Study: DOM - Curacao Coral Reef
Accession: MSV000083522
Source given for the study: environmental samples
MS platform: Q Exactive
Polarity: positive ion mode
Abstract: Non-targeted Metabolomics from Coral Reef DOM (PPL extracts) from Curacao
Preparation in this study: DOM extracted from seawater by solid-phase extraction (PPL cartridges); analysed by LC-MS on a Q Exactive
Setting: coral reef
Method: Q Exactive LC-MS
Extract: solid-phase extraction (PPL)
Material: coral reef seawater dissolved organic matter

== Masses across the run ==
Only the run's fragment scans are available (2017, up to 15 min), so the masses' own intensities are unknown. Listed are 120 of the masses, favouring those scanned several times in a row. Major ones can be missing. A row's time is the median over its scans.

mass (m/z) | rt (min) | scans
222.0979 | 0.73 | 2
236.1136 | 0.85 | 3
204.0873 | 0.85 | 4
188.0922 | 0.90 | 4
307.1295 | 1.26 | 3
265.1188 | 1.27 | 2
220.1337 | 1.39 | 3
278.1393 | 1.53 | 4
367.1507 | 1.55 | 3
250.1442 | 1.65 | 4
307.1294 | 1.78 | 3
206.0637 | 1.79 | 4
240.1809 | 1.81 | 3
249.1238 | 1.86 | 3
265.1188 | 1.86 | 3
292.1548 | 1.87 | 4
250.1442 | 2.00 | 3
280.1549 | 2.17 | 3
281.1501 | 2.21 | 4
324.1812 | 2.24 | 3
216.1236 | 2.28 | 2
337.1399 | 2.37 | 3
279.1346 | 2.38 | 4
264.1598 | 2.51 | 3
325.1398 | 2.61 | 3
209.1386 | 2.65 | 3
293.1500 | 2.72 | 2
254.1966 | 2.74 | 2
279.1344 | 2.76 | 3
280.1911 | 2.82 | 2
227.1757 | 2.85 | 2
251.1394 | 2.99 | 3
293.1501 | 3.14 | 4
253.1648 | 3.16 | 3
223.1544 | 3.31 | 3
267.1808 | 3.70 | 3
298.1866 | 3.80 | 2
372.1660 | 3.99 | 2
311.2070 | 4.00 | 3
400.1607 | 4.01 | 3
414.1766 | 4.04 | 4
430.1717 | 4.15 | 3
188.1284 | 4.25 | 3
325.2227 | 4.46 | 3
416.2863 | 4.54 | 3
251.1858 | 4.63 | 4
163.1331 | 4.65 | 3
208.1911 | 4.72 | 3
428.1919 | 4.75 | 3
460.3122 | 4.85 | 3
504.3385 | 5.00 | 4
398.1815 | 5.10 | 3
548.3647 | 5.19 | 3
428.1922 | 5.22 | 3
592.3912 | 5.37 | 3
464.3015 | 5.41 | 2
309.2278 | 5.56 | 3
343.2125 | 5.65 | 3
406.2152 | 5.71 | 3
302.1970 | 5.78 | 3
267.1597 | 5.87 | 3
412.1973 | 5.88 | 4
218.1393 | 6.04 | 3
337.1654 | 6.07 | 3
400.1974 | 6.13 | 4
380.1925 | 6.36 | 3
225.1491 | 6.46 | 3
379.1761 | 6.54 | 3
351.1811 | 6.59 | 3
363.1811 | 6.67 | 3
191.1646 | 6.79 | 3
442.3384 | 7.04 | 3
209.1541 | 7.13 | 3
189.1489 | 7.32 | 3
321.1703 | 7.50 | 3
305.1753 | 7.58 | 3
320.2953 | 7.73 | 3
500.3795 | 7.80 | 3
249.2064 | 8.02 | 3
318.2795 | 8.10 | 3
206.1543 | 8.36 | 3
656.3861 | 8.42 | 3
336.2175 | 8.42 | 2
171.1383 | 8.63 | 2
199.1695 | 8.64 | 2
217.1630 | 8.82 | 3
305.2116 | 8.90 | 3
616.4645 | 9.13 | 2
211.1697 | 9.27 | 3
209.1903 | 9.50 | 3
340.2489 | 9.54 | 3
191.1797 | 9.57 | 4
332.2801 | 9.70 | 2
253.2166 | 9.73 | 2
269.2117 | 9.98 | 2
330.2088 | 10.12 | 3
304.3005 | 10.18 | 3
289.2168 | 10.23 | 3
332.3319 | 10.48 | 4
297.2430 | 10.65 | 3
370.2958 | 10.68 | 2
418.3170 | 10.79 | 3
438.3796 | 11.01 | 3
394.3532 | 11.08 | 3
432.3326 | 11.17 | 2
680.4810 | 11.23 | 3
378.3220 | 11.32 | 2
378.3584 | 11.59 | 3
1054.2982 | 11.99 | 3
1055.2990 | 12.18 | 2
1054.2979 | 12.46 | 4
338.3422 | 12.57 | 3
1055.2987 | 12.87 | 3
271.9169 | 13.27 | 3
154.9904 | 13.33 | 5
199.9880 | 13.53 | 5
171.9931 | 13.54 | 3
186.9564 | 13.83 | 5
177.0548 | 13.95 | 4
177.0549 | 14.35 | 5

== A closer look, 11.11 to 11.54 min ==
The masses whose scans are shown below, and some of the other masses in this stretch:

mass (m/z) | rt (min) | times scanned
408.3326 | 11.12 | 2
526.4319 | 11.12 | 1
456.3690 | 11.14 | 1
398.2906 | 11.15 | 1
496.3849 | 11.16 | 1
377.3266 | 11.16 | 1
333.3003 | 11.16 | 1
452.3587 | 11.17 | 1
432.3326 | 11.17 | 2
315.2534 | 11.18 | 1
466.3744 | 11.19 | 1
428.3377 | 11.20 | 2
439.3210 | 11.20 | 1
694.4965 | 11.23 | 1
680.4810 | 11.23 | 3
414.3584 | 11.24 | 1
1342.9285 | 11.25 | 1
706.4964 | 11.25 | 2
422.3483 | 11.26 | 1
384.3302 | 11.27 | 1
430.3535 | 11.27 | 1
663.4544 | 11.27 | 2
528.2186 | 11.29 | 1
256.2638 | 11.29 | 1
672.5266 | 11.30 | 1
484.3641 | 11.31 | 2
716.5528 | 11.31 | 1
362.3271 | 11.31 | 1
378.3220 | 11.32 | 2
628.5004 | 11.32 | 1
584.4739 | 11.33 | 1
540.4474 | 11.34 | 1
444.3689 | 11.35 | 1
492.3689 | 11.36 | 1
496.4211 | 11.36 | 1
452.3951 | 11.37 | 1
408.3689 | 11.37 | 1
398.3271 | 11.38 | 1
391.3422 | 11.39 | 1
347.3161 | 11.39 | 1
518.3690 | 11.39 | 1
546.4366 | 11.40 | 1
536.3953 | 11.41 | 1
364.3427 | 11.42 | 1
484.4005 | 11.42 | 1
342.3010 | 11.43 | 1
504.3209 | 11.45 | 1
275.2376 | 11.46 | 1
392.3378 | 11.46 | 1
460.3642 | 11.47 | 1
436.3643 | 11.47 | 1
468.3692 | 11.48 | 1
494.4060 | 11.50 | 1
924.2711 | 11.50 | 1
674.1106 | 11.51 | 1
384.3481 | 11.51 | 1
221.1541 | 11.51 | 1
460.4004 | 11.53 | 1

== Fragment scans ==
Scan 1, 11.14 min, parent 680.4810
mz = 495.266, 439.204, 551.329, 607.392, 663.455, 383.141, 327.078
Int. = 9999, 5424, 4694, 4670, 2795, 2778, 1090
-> Likely Tris(2,4-di-tert-butylphenyl)phosphate, CC(C)(C)c1ccc(OP(=O)(Oc2ccc(C(C)(C)C)cc2C(C)(C)C)Oc2ccc(C(C)(C)C)cc2C(C)(C)C)c(C(C)(C)C)c1 (C42H63O4P, [M+NH4]+). Confidence 0.84. Class: Organic phosphoric acids and derivatives.
Ranked candidates for C42H63O4P [M+NH4]+:
Tris(2,4-di-tert-butylphenyl)phosphate, CC(C)(C)c1ccc(OP(=O)(Oc2ccc(C(C)(C)C)cc2C(C)(C)C)Oc2ccc(C(C)(C)C)cc2C(C)(C)C)c(C(C)(C)C)c1 (0.84)
other (0.16)
Annotated peaks:
663.455: C42H64O4P+ (NH3 lost)
607.392: C38H56O4P+ (C4H11N lost)
551.329: C34H48O4P+ (C8H19N lost)
495.266: C30H40O4P+ (C12H27N lost)
439.204: C26H32O4P+
383.141: C22H24O4P+
327.078: C18H16O4P+

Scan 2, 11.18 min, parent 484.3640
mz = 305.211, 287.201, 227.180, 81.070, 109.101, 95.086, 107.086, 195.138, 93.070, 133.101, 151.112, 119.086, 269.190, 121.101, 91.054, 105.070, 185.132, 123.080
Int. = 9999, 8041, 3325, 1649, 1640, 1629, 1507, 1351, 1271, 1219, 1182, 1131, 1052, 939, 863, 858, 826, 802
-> Composition C27H50NO6+; not identified further. A better scan would help confirm this. Much of the strong signal is not assigned to this ion.

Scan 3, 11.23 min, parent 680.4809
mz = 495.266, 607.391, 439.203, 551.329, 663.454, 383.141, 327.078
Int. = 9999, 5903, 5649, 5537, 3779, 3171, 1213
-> Likely Tris(2,4-di-tert-butylphenyl)phosphate, CC(C)(C)c1ccc(OP(=O)(Oc2ccc(C(C)(C)C)cc2C(C)(C)C)Oc2ccc(C(C)(C)C)cc2C(C)(C)C)c(C(C)(C)C)c1 (C42H63O4P, [M+NH4]+). Confidence 0.84. Class: Organic phosphoric acids and derivatives.
Ranked candidates for C42H63O4P [M+NH4]+:
Tris(2,4-di-tert-butylphenyl)phosphate, CC(C)(C)c1ccc(OP(=O)(Oc2ccc(C(C)(C)C)cc2C(C)(C)C)Oc2ccc(C(C)(C)C)cc2C(C)(C)C)c(C(C)(C)C)c1 (0.84)
other (0.16)
Annotated peaks:
663.454: C42H64O4P+ (NH3 lost)
607.391: C38H56O4P+ (C4H11N lost)
551.329: C34H48O4P+ (C8H19N lost)
495.266: C30H40O4P+ (C12H27N lost)
439.203: C26H32O4P+
383.141: C22H24O4P+
327.078: C18H16O4P+

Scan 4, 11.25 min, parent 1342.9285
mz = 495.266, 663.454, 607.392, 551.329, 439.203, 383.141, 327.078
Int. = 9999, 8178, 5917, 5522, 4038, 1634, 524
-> Appears at about the same time as scan 1, and together they fit one molecule, C42H63O4P, as [M+NH4]+ there and [2M+NH4]+ here. So this ion is probably C84H130NO8P2+.

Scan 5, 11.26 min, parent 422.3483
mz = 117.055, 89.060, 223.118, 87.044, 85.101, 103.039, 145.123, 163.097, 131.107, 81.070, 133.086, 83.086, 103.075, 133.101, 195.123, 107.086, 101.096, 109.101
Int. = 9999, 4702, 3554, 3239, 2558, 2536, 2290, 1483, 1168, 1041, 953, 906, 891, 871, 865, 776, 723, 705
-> Likely formula C22H44O6 ([M+NH4]+, ion C22H48NO6+). Confidence 0.88.
Ranked candidates for C22H44O6 [M+NH4]+:
methyl 2-[2-[2-(2-tridecoxyethoxy)ethoxy]ethoxy]acetate, CCCCCCCCCCCCCOCCOCCOCCOCC(=O)OC (0.13)
methyl 3-[2-[2-(2-dodecoxyethoxy)ethoxy]ethoxy]propanoate, CCCCCCCCCCCCOCCOCCOCCOCCC(=O)OC (0.05)
other (0.82)
Annotated peaks:
223.118: C9H19O6+ (C13H29N lost)
195.123: C8H19O5+
163.097: C7H15O4+
145.123: C8H17O2+
133.101: C10H13+
131.107: C7H15O2+
117.055: C5H9O3+
109.101: C8H13+
107.086: C8H11+
103.075: C5H11O2+
103.039: C4H7O3+
101.096: C6H13O+
87.044: C4H7O2+
85.101: C6H13+
83.086: C6H11+
81.070: C6H9+

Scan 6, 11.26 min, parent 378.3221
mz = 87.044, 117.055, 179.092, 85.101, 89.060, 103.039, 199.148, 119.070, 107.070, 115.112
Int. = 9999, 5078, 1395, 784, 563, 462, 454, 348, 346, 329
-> Likely formula C20H40O5 ([M+NH4]+, ion C20H44NO5+). Confidence 0.91.
Ranked candidates for C20H40O5 [M+NH4]+:
2-[2-(2-dodecoxyethoxy)ethoxy]ethyl acetate, CCCCCCCCCCCCOCCOCCOCCOC(C)=O (0.07)
methyl 3-[2-(2-dodecoxyethoxy)ethoxy]propanoate, CCCCCCCCCCCCOCCOCCOCCC(=O)OC (0.04)
other (0.89)
Annotated peaks:
199.148: C15H19+
179.092: C7H15O5+ (C13H29N lost)
117.055: C5H9O3+
103.039: C4H7O3+
87.044: C4H7O2+
85.101: C6H13+

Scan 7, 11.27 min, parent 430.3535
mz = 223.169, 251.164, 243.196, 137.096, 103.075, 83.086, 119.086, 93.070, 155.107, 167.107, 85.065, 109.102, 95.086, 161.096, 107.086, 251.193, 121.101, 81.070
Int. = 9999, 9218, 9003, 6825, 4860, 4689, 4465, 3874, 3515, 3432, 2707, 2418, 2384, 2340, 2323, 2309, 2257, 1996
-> Likely formula C24H44O5 ([M+NH4]+, ion C24H48NO5+). A better scan would help confirm this. Confidence 0.83.
Ranked candidates for C24H44O5 [M+NH4]+:
CCCCCCCCCCCCCCCCC1(OC)C=CC(CC(=O)OC)OO1 (0.14)
other (0.86)
Annotated peaks:
243.196: C14H27O3+ (C10H21NO2 lost)
223.169: C14H23O2+
167.107: C10H15O2+
161.096: C11H13O+
155.107: C9H15O2+
137.096: C9H13O+
121.101: C9H13+
119.086: C9H11+
109.102: C8H13+
107.086: C8H11+
103.075: C5H11O2+
95.086: C7H11+
93.070: C7H9+
85.065: C5H9O+
83.086: C6H11+
81.070: C6H9+

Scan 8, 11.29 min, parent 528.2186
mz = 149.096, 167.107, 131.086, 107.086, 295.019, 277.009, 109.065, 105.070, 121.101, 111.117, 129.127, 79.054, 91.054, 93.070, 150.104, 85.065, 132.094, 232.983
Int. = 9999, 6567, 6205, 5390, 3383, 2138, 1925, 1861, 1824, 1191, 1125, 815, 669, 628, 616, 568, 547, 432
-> By mass alone: 149.096 C10H13O+, 131.086 C10H11+, 129.127 C8H17O+, 121.101 C9H13+, 111.117 C8H15+, 109.065 C7H9O+, 107.086 C8H11+, 105.070 C8H9+, 93.070 C7H9+, 91.054 C7H7+, 85.065 C5H9O+, 79.054 C6H7+. Ranked ion formulas (unconfirmed): C25H39NO7PS+, score 0.11.

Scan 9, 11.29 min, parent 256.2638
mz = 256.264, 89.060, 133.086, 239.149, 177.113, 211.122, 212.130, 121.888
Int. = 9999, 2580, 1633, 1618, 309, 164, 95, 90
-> Composition C16H34NO+; not identified further. A better scan would help confirm this.

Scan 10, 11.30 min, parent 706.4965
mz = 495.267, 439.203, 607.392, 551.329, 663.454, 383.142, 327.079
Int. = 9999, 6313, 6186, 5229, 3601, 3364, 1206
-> Ranked ion formulas (unconfirmed): C44H69NO4P+, score 0.12.

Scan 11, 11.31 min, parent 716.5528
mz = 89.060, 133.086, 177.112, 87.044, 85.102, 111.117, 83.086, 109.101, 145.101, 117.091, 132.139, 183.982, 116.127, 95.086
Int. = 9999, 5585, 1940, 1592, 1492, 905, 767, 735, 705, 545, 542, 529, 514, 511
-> Likely formula C36H74O12 ([M+NH4]+, ion C36H78NO12+). Confidence 0.73. Class: Organooxygen compounds.
Ranked candidates for C36H74O12 [M+NH4]+:
CCCCCCCCCCCCCCOCCOCCOCCOCCOCCOCCOCCOCCOCCOCCOCCO (0.46)
other (0.54)
Annotated peaks:
177.112: C8H17O4+
145.101: C11H13+
133.086: C6H13O3+
117.091: C6H13O2+
111.117: C8H15+
109.101: C8H13+
95.086: C7H11+
89.060: C4H9O2+
87.044: C4H7O2+
85.102: C6H13+
83.086: C6H11+

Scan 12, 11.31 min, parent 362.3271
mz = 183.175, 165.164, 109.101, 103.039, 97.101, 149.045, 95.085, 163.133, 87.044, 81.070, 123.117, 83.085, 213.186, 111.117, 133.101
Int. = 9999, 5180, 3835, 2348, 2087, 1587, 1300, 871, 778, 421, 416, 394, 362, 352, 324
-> Likely formula C20H40O4 ([M+NH4]+, ion C20H44NO4+). Confidence 0.97.
Annotated peaks:
183.175: C12H23O+
165.164: C12H21+
163.133: C8H19O3+ (C12H25NO lost)
123.117: C9H15+
109.101: C8H13+
103.039: C4H7O3+
97.101: C7H13+
95.085: C7H11+
87.044: C4H7O2+
81.070: C6H9+

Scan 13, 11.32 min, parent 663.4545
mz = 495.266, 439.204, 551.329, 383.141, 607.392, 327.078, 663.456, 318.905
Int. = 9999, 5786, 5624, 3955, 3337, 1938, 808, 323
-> Comes out with scan 1, and the two masses fit one molecule, C42H63O4P, as [M+NH4]+ there and [M+H]+ here. [M+H]+, C42H63O4P, C(C)(C)(C)c1cc(C(C)(C)C)ccc1OP(=O)(Oc1ccc(C(C)(C)C)cc1C(C)(C)C)Oc1ccc(C(C)(C)C)cc1C(C)(C)C, Tris(2,4-di-tert-butylphenyl)phosphate [level 2]. Class: Organic acids and derivatives > Organic phosphoric acids and derivatives.
Annotated peaks:
663.456: C42H64O4P+ (precursor)
607.392: C38H56O4P+ (C4H8 lost)
551.329: C34H48O4P+ (C8H16 lost)
495.266: C30H40O4P+ (C12H24 lost)
439.204: C26H32O4P+
383.141: C22H24O4P+

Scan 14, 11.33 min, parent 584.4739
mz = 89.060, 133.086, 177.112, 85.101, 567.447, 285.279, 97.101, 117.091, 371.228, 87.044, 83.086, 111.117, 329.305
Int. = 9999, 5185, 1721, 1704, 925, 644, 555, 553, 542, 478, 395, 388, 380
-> [M+NH4]+ of C30H62O9; a weak lead is CCCCCCCCCCCCCCOCCOCCOCCOCCOCCOCCOCCOCCO or something close to it. Confidence 0.65. Class: Organooxygen compounds.
Annotated peaks:
567.447: C30H63O9+ (NH3 lost)
371.228: C16H35O9+
285.279: C18H37O2+
177.112: C8H17O4+
133.086: C6H13O3+
117.091: C6H13O2+
97.101: C7H13+
89.060: C4H9O2+
87.044: C4H7O2+
85.101: C6H13+

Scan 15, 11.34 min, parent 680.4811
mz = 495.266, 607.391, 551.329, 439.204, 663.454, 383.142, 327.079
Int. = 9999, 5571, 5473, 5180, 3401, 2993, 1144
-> Likely Tris(2,4-di-tert-butylphenyl)phosphate, CC(C)(C)c1ccc(OP(=O)(Oc2ccc(C(C)(C)C)cc2C(C)(C)C)Oc2ccc(C(C)(C)C)cc2C(C)(C)C)c(C(C)(C)C)c1 (C42H63O4P, [M+NH4]+). Confidence 0.84. Class: Organic phosphoric acids and derivatives.
Ranked candidates for C42H63O4P [M+NH4]+:
Tris(2,4-di-tert-butylphenyl)phosphate, CC(C)(C)c1ccc(OP(=O)(Oc2ccc(C(C)(C)C)cc2C(C)(C)C)Oc2ccc(C(C)(C)C)cc2C(C)(C)C)c(C(C)(C)C)c1 (0.84)
other (0.16)
Annotated peaks:
663.454: C42H64O4P+ (NH3 lost)
607.391: C38H56O4P+ (C4H11N lost)
551.329: C34H48O4P+ (C8H19N lost)
495.266: C30H40O4P+ (C12H27N lost)
439.204: C26H32O4P+
383.142: C22H24O4P+
327.079: C18H16O4P+

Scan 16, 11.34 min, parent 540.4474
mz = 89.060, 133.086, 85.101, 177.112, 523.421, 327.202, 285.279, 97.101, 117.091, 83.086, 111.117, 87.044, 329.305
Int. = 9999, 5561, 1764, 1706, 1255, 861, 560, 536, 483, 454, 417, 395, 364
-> [M+NH4]+ of C28H58O8; a weak lead is CCCCCCCCCCCCCCOCCOCCOCCOCCOCCOCCOCCO or something close to it. Confidence 0.53. Class: Organooxygen compounds.
Annotated peaks:
523.421: C28H59O8+ (NH3 lost)
327.202: C14H31O8+
285.279: C18H37O2+
117.091: C6H13O2+
111.117: C8H15+
97.101: C7H13+
85.101: C6H13+
83.086: C6H11+

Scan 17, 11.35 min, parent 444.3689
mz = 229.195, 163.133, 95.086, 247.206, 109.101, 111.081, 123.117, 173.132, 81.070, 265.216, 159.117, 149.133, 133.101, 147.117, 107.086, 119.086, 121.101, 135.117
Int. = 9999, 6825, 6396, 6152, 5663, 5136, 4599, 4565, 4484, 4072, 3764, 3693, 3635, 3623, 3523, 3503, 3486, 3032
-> Tentative composition C25H50NO5+. A better scan would help confirm this. Confidence 0.65.
Annotated peaks:
229.195: C17H25+
173.132: C13H17+
163.133: C8H19O3+
159.117: C12H15+
149.133: C11H17+
147.117: C11H15+
135.117: C10H15+
133.101: C10H13+
123.117: C9H15+
121.101: C9H13+
119.086: C9H11+
111.081: C7H11O+
109.101: C8H13+
107.086: C8H11+
95.086: C7H11+
81.070: C6H9+

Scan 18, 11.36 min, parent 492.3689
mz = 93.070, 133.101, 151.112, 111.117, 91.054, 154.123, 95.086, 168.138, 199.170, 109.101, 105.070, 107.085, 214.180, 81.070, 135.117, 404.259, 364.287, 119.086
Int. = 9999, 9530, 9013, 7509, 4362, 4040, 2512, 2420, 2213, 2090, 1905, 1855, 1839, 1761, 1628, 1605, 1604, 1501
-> Composition C29H50NO5+; not identified further. Confidence 0.98.
Annotated peaks:
214.180: C12H24NO2+
199.170: C12H23O2+
168.138: C10H18NO+
154.123: C9H16NO+
151.112: C10H15O+
135.117: C10H15+
133.101: C10H13+
119.086: C9H11+
111.117: C8H15+
109.101: C8H13+
107.085: C8H11+
105.070: C8H9+
95.086: C7H11+
93.070: C7H9+
91.054: C7H7+
81.070: C6H9+

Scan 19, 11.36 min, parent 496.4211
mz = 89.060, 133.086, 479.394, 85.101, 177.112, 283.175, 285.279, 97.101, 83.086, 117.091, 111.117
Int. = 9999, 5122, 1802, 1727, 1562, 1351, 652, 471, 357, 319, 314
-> [M+NH4]+ of C26H54O7; a weak lead is 3,6,9,12,15,18-Hexaoxadotriacontan-1-ol, CCCCCCCCCCCCCCOCCOCCOCCOCCOCCOCCO or something close to it. Confidence 0.59. Class: Organooxygen compounds.
Annotated peaks:
479.394: C26H55O7+ (NH3 lost)
283.175: C12H27O7+
97.101: C7H13+
85.101: C6H13+

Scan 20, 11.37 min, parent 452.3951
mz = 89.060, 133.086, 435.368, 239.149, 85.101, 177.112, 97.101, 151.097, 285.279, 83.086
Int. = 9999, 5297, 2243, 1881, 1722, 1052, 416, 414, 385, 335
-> [M+NH4]+ of C24H50O6; probably CCCCCCCCCCCCCCOCCOCCOCCOCCOCCO or a near isomer. Confidence 0.73. Class: Organooxygen compounds.
Annotated peaks:
435.368: C24H51O6+ (NH3 lost)
239.149: C10H23O6+
151.097: C6H15O4+
97.101: C7H13+
85.101: C6H13+

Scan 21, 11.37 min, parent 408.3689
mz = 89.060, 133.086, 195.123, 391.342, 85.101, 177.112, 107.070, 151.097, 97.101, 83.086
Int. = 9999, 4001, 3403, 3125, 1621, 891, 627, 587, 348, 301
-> [M+NH4]+ of C22H46O5; a weak lead is 2-[2-[2-(2-tetradecoxyethoxy)ethoxy]ethoxy]ethanol, CCCCCCCCCCCCCCOCCOCCOCCOCCO or something close to it. Confidence 0.69. Class: Organooxygen compounds.
Annotated peaks:
391.342: C22H47O5+ (NH3 lost)
195.123: C8H19O5+
151.097: C6H15O4+
107.070: C4H11O3+
85.101: C6H13+

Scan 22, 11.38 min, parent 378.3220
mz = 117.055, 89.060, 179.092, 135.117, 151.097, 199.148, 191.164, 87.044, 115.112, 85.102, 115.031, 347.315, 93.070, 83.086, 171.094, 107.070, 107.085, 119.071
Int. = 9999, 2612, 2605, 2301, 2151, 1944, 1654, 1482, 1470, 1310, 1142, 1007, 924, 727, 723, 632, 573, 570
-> Likely formula C20H40O5 ([M+NH4]+, ion C20H44NO5+). A better scan would help confirm this. Confidence 0.83.
Ranked candidates for C20H40O5 [M+NH4]+:
methyl 2-[2-(2-tridecoxyethoxy)ethoxy]acetate, CCCCCCCCCCCCCOCCOCCOCC(=O)OC (0.43)
other (0.57)
Annotated peaks:
199.148: C15H19+
191.164: C10H23O3+ (C10H21NO2 lost)
179.092: C7H15O5+ (C13H29N lost)
151.097: C6H15O4+
135.117: C10H15+
119.071: C5H11O3+
117.055: C5H9O3+
115.112: C7H15O+
107.085: C8H11+
107.070: C4H11O3+
93.070: C7H9+
87.044: C4H7O2+
85.102: C6H13+
83.086: C6H11+

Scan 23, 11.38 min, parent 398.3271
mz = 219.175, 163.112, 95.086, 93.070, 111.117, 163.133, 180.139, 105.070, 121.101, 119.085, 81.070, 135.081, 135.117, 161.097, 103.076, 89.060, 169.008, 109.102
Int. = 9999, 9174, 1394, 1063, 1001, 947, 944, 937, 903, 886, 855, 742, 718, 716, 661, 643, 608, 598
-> Tentative composition C23H44NO4+. This ion alone may not settle the call. Confidence 0.60.
Annotated peaks:
180.139: C11H18NO+
163.133: C8H19O3+
163.112: C11H15O+
161.097: C11H13O+
135.117: C10H15+
135.081: C9H11O+
121.101: C9H13+
119.085: C9H11+
111.117: C8H15+
109.102: C8H13+
105.070: C8H9+
103.076: C5H11O2+
95.086: C7H11+
93.070: C7H9+
81.070: C6H9+

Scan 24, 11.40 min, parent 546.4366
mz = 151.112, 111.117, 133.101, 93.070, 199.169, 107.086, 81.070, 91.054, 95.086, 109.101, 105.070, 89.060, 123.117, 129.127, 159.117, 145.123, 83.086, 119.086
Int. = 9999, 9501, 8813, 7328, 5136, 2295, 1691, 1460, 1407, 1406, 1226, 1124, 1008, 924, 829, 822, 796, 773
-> Tentative composition C30H60NO7+. Confidence 0.64.
Annotated peaks:
199.169: C12H23O2+
159.117: C12H15+
151.112: C10H15O+
145.123: C8H17O2+
133.101: C10H13+
129.127: C8H17O+
123.117: C9H15+
119.086: C9H11+
111.117: C8H15+
109.101: C8H13+
107.086: C8H11+
105.070: C8H9+
95.086: C7H11+
93.070: C7H9+
91.054: C7H7+
83.086: C6H11+
81.070: C6H9+

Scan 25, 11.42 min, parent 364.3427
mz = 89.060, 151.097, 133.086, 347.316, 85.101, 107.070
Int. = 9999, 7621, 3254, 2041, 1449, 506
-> [M+NH4]+ of C20H42O4; a weak lead is 2-[2-(2-tetradecoxyethoxy)ethoxy]ethanol, CCCCCCCCCCCCCCOCCOCCOCCO or something close to it. Confidence 0.61. Class: Organooxygen compounds.
Annotated peaks:
347.316: C20H43O4+ (NH3 lost)
151.097: C6H15O4+
107.070: C4H11O3+
85.101: C6H13+

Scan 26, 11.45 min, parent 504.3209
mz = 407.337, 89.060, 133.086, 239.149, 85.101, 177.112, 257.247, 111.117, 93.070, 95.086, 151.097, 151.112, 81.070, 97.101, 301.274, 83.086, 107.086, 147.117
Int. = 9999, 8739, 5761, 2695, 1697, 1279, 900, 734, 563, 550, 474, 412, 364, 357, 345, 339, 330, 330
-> [M+NH4]+ of C22H46O9S; probably C12-alkyl-5-ethoxy-sulfate, CCCCCCCCCCCCOCCOCCOCCOCCOCCOS(=O)(=O)O or a near isomer. Confidence 0.73. Class: Organic sulfuric acids and derivatives.
Annotated peaks:
407.337: C22H47O6+ (H3NO3S lost)
257.247: C16H33O2+
239.149: C10H23O6+
177.112: C8H17O4+
151.112: C10H15O+
151.097: C6H15O4+
133.086: C6H13O3+
111.117: C8H15+
95.086: C7H11+
93.070: C7H9+
89.060: C4H9O2+
85.101: C6H13+

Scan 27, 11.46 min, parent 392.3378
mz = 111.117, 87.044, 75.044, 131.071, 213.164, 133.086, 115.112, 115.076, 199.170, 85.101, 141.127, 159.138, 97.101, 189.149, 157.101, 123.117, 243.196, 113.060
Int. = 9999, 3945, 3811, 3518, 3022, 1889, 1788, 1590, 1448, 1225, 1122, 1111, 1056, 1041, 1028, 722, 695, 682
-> Tentative composition C21H46NO5+. Confidence 0.75.
Annotated peaks:
213.164: C16H21+
199.170: C12H23O2+
189.149: C10H21O3+
159.138: C9H19O2+
157.101: C12H13+
141.127: C9H17O+
131.071: C6H11O3+
123.117: C9H15+
115.112: C7H15O+
115.076: C6H11O2+
113.060: C6H9O2+
111.117: C8H15+
97.101: C7H13+
87.044: C4H7O2+
85.101: C6H13+
75.044: C3H7O2+

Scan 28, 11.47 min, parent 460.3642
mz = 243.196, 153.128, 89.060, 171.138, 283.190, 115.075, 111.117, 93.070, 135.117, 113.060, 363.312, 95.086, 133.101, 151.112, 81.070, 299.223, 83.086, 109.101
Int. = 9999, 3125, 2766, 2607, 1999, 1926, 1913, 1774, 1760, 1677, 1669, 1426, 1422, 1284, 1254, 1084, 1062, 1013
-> Likely formula C25H46O6 ([M+NH4]+, ion C25H50NO6+). A better scan would help confirm this. Confidence 0.73.
Annotated peaks:
363.312: C23H41NO2+•
299.223: C17H31O4+ (C8H19NO2 lost)
243.196: C14H27O3+
171.138: C10H19O2+
153.128: C10H17O+
151.112: C10H15O+
135.117: C10H15+
133.101: C10H13+
115.075: C6H11O2+
113.060: C6H9O2+
111.117: C8H15+
109.101: C8H13+
95.086: C7H11+
93.070: C7H9+
83.086: C6H11+
81.070: C6H9+

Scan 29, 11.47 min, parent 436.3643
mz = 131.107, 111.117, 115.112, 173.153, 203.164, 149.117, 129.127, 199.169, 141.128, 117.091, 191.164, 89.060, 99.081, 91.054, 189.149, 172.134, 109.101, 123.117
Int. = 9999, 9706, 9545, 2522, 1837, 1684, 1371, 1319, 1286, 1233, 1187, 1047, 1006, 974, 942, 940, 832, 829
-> Likely formula C23H46O6 ([M+NH4]+, ion C23H50NO6+). A better scan would help confirm this. Confidence 0.77.
Annotated peaks:
203.164: C11H23O3+
199.169: C12H23O2+
191.164: C10H23O3+
189.149: C10H21O3+
173.153: C10H21O2+
172.134: C9H18NO2+
149.117: C7H17O3+
141.128: C9H17O+
131.107: C7H15O2+
129.127: C8H17O+
123.117: C9H15+
117.091: C6H13O2+
115.112: C7H15O+
111.117: C8H15+
109.101: C8H13+
99.081: C6H11O+
91.054: C7H7+

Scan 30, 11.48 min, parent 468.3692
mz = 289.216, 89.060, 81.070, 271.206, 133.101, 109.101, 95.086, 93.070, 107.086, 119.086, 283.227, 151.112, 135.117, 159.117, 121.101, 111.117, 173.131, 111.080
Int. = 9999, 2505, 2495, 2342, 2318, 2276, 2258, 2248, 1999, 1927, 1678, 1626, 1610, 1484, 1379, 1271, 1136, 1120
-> Tentative composition C27H50NO5+. This ion alone may not settle the call. Confidence 0.75.
Annotated peaks:
283.227: C17H31O3+ (C10H19NO2 lost)
159.117: C12H15+
151.112: C10H15O+
135.117: C10H15+
133.101: C10H13+
121.101: C9H13+
119.086: C9H11+
111.117: C8H15+
111.080: C7H11O+
109.101: C8H13+
107.086: C8H11+
95.086: C7H11+
93.070: C7H9+
81.070: C6H9+

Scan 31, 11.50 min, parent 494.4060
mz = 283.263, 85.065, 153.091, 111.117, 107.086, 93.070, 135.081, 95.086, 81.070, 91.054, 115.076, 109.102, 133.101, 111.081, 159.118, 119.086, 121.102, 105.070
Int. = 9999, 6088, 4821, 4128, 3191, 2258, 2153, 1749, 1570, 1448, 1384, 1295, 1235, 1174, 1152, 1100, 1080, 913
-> Tentative composition C26H56NO7+. This ion alone may not settle the call. Confidence 0.55.
Annotated peaks:
159.118: C12H15+
153.091: C9H13O2+
135.081: C9H11O+
133.101: C10H13+
121.102: C9H13+
119.086: C9H11+
115.076: C6H11O2+
111.117: C8H15+
111.081: C7H11O+
109.102: C8H13+
107.086: C8H11+
105.070: C8H9+
95.086: C7H11+
93.070: C7H9+
91.054: C7H7+
85.065: C5H9O+
81.070: C6H9+

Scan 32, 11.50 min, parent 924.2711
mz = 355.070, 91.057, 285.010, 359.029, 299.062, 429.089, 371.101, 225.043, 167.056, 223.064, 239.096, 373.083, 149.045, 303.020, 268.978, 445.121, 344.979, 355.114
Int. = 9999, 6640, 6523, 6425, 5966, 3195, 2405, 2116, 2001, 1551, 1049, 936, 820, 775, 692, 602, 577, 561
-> Reads as siloxane background ion. Confidence 0.95.

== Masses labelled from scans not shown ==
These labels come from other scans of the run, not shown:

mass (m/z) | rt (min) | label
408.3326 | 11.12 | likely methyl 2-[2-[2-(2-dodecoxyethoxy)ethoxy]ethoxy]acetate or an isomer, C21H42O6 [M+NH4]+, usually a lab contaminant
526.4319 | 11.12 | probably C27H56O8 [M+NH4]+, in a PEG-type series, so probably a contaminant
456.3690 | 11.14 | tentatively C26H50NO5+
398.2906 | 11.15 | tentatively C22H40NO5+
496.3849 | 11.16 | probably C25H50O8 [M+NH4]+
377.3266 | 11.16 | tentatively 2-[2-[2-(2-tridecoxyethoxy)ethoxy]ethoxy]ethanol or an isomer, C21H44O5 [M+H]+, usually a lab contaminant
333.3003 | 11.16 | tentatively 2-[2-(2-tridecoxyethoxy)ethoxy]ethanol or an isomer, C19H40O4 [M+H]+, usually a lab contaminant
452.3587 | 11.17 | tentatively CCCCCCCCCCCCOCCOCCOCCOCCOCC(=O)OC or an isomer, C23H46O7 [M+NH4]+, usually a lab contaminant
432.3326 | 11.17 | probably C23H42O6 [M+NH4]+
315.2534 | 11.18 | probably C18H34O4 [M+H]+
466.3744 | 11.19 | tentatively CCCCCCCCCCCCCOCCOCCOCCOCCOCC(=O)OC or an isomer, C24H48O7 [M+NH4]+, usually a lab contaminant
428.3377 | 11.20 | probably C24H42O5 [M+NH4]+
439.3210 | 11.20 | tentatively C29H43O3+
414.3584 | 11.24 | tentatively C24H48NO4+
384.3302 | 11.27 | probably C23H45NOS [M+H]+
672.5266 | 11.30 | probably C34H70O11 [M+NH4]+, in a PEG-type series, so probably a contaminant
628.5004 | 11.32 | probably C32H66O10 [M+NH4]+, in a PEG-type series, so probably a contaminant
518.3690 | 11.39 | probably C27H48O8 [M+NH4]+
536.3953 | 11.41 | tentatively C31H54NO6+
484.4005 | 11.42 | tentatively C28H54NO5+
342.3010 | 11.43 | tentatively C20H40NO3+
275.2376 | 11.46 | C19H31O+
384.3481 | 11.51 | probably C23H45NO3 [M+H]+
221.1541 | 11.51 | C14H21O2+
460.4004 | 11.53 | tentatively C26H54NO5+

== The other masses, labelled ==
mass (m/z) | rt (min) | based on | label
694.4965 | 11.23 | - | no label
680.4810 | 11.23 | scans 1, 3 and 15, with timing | probably [M+NH4]+ of the molecule that gives 663.4544 (putatively Tris(2,4-di-tert-butylphenyl)phosphate), usually a lab contaminant
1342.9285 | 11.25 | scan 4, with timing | probably [2M+NH4]+ of the molecule that gives 663.4544 (putatively Tris(2,4-di-tert-butylphenyl)phosphate), usually a lab contaminant
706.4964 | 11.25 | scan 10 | no label
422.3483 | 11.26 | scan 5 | probably C22H44O6 [M+NH4]+
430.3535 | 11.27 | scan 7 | probably C24H44O5 [M+NH4]+
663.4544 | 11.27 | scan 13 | putatively Tris(2,4-di-tert-butylphenyl)phosphate, C42H63O4P [M+H]+, usually a lab contaminant
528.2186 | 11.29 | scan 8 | no label
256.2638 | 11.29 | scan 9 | probably C16H34NO+
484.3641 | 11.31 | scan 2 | probably C27H50NO6+ (the spectrum may be mixed)
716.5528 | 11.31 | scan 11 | probably C36H74O12 [M+NH4]+, in a PEG-type series, so probably a contaminant
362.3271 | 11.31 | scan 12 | probably C20H40O4 [M+NH4]+
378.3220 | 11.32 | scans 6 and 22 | probably C20H40O5 [M+NH4]+
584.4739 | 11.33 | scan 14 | tentatively CCCCCCCCCCCCCCOCCOCCOCCOCCOCCOCCOCCOCCO or an isomer, C30H62O9 [M+NH4]+, usually a lab contaminant
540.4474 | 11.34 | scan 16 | tentatively CCCCCCCCCCCCCCOCCOCCOCCOCCOCCOCCOCCO or an isomer, C28H58O8 [M+NH4]+, usually a lab contaminant
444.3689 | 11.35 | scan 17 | tentatively C25H50NO5+
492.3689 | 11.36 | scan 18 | C29H50NO5+
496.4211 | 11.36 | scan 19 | tentatively 3,6,9,12,15,18-Hexaoxadotriacontan-1-ol or an isomer, C26H54O7 [M+NH4]+, usually a lab contaminant
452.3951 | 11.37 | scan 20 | likely CCCCCCCCCCCCCCOCCOCCOCCOCCOCCO or an isomer, C24H50O6 [M+NH4]+, usually a lab contaminant
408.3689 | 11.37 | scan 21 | tentatively 2-[2-[2-(2-tetradecoxyethoxy)ethoxy]ethoxy]ethanol or an isomer, C22H46O5 [M+NH4]+, usually a lab contaminant
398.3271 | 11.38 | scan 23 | tentatively C23H44NO4+
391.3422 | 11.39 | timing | probably [M+H]+ of the molecule that gives 408.3689 (C22H46O5), usually a lab contaminant
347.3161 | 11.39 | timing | probably [M+H]+ of the molecule that gives 364.3427 (tentatively 2-[2-(2-tetradecoxyethoxy)ethoxy]ethanol or an isomer), usually a lab contaminant
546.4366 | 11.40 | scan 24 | tentatively C30H60NO7+
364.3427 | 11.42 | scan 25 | tentatively 2-[2-(2-tetradecoxyethoxy)ethoxy]ethanol or an isomer, C20H42O4 [M+NH4]+, usually a lab contaminant
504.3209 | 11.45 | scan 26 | likely C12-alkyl-5-ethoxy-sulfate or an isomer, C22H46O9S [M+NH4]+, usually a lab contaminant
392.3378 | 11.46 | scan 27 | tentatively C21H46NO5+
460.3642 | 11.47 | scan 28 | probably C25H46O6 [M+NH4]+
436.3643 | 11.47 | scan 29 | probably C23H46O6 [M+NH4]+
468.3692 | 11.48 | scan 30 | tentatively C27H50NO5+
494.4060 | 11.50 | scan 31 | tentatively C26H56NO7+
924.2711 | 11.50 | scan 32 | probably a siloxane background ion
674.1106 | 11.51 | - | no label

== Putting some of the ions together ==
- At 11.27 min, 3 masses probably come from one molecule, putatively Tris(2,4-di-tert-butylphenyl)phosphate (C42H63O4P), usually a lab contaminant: 663.4544 [M+H]+, 680.4810 [M+NH4]+ and 1342.9285 [2M+NH4]+.
- At 11.37 min, 2 masses probably come from one molecule, tentatively 2-[2-[2-(2-tetradecoxyethoxy)ethoxy]ethoxy]ethanol or an isomer (C22H46O5), usually a lab contaminant: 408.3689 [M+NH4]+ and 391.3422 [M+H]+.
- At 11.42 min, 2 masses probably come from one molecule, tentatively 2-[2-(2-tetradecoxyethoxy)ethoxy]ethanol or an isomer (C20H42O4), usually a lab contaminant: 364.3427 [M+NH4]+ and 347.3161 [M+H]+.